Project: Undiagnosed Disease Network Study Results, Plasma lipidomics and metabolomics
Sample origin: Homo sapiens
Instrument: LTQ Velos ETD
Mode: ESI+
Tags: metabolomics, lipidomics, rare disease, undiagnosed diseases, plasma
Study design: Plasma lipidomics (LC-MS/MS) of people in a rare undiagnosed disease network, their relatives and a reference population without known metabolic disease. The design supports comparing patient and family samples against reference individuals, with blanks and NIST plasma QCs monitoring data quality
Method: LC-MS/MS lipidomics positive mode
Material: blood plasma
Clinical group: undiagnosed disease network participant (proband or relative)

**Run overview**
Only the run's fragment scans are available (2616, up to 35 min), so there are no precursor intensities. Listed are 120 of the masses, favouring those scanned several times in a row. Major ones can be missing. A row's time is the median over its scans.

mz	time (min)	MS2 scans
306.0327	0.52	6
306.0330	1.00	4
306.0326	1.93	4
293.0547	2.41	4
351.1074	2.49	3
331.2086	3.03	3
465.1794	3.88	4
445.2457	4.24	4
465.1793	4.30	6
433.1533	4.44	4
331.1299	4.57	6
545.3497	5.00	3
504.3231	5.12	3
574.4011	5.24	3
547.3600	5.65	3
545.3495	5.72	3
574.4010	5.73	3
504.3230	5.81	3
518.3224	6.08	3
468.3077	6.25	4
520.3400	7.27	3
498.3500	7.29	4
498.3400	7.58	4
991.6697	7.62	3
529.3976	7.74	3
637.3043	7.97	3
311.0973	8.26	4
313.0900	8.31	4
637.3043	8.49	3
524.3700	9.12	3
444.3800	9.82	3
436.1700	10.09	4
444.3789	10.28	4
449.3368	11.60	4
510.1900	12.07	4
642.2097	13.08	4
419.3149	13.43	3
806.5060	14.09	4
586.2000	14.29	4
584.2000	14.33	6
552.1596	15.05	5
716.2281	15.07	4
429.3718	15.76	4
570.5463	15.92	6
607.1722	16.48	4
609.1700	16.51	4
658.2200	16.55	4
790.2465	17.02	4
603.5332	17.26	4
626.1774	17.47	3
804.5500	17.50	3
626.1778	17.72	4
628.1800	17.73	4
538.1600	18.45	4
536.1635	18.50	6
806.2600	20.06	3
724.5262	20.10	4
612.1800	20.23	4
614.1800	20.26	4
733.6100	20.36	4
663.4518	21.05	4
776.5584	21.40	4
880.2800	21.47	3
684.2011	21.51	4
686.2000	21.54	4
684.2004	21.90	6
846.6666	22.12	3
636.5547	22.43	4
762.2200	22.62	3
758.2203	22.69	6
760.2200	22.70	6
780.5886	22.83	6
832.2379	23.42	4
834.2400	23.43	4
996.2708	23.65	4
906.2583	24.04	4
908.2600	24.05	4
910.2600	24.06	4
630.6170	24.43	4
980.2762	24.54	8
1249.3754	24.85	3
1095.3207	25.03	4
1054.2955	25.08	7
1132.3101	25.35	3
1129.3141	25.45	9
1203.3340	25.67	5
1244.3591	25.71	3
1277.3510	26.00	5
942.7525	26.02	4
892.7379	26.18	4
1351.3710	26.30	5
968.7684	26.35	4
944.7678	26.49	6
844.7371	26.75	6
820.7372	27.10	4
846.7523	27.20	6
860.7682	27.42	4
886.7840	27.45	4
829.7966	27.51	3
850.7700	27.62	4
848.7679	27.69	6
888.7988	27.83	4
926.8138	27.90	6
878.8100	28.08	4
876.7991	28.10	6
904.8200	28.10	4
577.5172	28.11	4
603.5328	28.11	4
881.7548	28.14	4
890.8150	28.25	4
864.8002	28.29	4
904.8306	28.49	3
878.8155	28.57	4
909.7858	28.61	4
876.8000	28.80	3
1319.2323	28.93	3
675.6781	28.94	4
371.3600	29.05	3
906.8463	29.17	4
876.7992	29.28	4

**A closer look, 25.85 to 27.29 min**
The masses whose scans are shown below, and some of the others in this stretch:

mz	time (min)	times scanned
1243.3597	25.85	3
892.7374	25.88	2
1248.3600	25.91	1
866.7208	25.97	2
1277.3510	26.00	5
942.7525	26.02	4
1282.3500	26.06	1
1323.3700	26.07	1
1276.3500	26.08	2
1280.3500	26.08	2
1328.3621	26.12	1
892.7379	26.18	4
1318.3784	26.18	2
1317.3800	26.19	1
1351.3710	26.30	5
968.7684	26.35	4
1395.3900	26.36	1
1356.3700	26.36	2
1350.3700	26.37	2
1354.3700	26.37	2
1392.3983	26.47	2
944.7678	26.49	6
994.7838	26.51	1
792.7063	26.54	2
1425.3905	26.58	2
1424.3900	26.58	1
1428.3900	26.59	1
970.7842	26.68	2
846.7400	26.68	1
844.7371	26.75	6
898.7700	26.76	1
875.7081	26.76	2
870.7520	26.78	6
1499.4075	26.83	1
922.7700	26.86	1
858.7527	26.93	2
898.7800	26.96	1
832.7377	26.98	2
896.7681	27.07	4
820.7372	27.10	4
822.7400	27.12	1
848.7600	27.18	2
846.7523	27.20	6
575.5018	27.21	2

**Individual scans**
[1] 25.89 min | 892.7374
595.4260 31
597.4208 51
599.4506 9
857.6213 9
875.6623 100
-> Tentative composition C57H98NO6+. A better scan would help confirm this. Much of the strong signal is not assigned to this ion.

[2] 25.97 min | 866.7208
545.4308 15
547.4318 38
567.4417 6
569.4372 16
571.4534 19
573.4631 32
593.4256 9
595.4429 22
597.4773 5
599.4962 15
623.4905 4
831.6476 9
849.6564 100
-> Tentative composition C55H96NO6+. A better scan would help confirm this. Much of the strong signal is not assigned to this ion.

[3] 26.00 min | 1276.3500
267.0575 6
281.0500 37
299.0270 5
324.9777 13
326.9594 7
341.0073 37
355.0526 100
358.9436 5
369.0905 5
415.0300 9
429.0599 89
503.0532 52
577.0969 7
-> Reads as siloxane background ion. A better scan would help confirm this.

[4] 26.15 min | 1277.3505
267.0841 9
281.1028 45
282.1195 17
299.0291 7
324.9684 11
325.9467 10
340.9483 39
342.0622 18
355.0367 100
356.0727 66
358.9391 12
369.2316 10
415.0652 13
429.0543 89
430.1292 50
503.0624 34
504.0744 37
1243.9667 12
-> Reads as siloxane background ion. A better scan would help confirm this.

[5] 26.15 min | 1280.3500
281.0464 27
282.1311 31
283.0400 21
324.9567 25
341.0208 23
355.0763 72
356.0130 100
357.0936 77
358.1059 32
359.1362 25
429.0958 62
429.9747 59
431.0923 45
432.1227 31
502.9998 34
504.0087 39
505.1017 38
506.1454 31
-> Reads as siloxane background ion. A better scan would help confirm this.

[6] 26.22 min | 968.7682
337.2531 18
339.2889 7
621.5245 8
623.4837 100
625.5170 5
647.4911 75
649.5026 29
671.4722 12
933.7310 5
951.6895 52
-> Ion formula C63H102NO6+; adduct and structure open. Likely class: Glycerolipids. A better scan would help confirm this.
Assigned peaks: 933.7310 C63H97O5+ loss of H2O + NH3; 647.4911 C42H65NO4+•; 625.5170 C41H69O4+; 623.4837 C44H63O2+; 621.5245 C42H69O3+; 339.2889 C21H39O3+; 337.2531 C24H33O+

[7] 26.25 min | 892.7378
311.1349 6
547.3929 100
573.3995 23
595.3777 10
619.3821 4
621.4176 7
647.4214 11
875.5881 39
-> Tentative composition C57H98NO6+. A better scan would help confirm this. Much of the strong signal is not assigned to this ion.

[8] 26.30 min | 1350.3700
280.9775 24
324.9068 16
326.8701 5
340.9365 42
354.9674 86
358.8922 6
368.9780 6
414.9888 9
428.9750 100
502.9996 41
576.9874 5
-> Reads as siloxane background ion. A better scan would help confirm this.

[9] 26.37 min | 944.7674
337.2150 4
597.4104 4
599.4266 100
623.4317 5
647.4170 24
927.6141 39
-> Ion formula C61H102NO6+; adduct and structure open. A better scan would help confirm this.

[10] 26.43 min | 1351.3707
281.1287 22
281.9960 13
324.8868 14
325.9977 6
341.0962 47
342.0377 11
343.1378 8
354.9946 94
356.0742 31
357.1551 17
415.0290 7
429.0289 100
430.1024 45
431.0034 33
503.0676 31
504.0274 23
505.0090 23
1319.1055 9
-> Reads as siloxane background ion. A better scan would help confirm this.

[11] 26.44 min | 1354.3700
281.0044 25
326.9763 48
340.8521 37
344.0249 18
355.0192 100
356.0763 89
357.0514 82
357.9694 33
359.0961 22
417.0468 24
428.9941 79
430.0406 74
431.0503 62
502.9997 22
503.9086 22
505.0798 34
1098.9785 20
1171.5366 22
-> Reads as siloxane background ion. A better scan would help confirm this.

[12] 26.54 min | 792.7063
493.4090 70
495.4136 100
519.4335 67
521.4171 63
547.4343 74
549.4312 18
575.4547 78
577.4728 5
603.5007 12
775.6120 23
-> Ion formula C49H94NO6+; adduct and structure open. Much of the strong signal is not assigned to this ion.

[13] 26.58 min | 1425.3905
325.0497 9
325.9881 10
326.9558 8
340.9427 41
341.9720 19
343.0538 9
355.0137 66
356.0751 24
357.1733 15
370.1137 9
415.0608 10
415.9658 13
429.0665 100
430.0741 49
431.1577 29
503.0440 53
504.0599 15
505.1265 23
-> Reads as siloxane background ion. A better scan would help confirm this.

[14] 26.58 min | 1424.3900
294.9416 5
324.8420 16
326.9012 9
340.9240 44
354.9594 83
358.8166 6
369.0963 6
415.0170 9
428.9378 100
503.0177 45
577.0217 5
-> Reads as siloxane background ion. A better scan would help confirm this.

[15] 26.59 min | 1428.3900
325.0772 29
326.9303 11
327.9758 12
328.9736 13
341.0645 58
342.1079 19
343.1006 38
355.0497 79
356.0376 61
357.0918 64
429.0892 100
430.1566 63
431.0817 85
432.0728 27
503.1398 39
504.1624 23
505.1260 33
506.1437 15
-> Reads as siloxane background ion. A better scan would help confirm this.

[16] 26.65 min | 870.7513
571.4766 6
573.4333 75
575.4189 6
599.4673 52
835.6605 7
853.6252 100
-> Tentative composition C55H100NO6+.

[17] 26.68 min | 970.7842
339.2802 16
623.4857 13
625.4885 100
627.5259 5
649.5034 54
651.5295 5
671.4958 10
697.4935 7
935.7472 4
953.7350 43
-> Ion formula C63H104NO6+; adduct and structure open.

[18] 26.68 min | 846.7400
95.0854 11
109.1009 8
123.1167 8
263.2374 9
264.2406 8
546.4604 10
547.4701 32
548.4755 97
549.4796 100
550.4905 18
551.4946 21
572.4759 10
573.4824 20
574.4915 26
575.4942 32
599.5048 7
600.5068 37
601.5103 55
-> Tentative composition C53H98NO6+. The selected precursor is its M+2 isotope peak.

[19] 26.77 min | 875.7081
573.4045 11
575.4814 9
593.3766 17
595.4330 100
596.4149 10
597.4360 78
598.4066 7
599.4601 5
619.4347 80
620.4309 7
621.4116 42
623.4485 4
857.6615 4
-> Likely formula C55H96O6 ([M+Na]+, ion C55H96NaO6+). Likely class: Glycerolipids. A better scan would help confirm this.
Assigned peaks: 621.4116 C37H58NaO6+; 619.4347 C38H60NaO5+; 595.4330 C36H60NaO5+

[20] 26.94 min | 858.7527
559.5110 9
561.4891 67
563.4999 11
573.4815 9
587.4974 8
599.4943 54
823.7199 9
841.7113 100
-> Ion formula C54H100NO6+; adduct and structure open.

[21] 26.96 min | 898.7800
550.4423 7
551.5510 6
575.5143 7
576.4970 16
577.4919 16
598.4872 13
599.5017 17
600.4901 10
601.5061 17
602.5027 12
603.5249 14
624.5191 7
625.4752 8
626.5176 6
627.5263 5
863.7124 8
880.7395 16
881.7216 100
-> Tentative composition C57H104NO6+. A better scan would help confirm this. Much of the strong signal is not assigned to this ion.

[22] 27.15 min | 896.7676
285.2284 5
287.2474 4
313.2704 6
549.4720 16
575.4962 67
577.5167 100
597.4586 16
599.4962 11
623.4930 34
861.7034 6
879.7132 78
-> Tentative composition C57H102NO6+.

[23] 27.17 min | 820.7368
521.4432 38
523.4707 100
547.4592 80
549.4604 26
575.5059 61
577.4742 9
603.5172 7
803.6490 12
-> Tentative composition C51H98NO6+. A better scan would help confirm this.
Assigned peaks: 547.4592 C34H61NO4+•; 523.4707 C33H63O4+; 521.4432 C32H59NO4+•

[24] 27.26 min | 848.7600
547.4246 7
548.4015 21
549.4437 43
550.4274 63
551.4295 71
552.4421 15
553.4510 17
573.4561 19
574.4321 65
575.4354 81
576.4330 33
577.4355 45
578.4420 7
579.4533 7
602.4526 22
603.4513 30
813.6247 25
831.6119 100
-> Tentative composition C53H100NO6+. The selected precursor is its M+2 isotope peak.

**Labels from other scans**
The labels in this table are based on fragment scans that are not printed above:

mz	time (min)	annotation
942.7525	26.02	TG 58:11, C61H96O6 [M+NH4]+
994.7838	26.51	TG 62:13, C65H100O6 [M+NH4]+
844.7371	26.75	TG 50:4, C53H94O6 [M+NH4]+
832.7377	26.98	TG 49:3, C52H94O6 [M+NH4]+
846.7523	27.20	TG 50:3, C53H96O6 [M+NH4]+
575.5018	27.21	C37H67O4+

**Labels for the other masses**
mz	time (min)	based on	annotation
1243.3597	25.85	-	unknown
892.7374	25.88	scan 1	tentatively C57H98NO6+ (the spectrum may be mixed)
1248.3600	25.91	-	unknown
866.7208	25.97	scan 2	tentatively C55H96NO6+ (the spectrum may be mixed)
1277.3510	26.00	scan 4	probably a siloxane background ion
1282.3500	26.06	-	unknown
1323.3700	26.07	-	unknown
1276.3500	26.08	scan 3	probably a siloxane background ion
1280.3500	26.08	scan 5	probably a siloxane background ion
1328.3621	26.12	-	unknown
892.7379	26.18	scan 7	tentatively C57H98NO6+ (the spectrum may be mixed)
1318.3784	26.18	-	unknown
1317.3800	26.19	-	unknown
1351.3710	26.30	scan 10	probably a siloxane background ion
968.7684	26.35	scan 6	probably C63H102NO6+
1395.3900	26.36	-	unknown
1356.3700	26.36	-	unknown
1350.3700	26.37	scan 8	probably a siloxane background ion
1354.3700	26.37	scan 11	probably a siloxane background ion
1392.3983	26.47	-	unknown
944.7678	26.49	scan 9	probably C61H102NO6+
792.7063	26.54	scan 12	probably C49H94NO6+ (the spectrum may be mixed)
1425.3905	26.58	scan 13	probably a siloxane background ion
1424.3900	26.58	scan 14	probably a siloxane background ion
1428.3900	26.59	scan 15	probably a siloxane background ion
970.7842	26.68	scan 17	probably C63H104NO6+
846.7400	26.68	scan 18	perhaps an isotope peak of C53H98NO6+
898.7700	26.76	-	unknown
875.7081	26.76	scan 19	probably C55H96O6 [M+Na]+
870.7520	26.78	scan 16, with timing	probably [M+NH4]+ of the molecule that gives 875.7081 (C55H96O6)
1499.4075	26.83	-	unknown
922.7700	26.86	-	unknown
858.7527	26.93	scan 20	probably C54H100NO6+
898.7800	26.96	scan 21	tentatively C57H104NO6+ (the spectrum may be mixed)
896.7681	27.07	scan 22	tentatively C57H102NO6+
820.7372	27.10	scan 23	tentatively C51H98NO6+
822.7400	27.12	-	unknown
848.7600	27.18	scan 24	perhaps an isotope peak of C53H100NO6+

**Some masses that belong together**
- At 26.76 min, 2 masses probably come from one molecule, C55H96O6: 875.7081 [M+Na]+ and 870.7520 [M+NH4]+.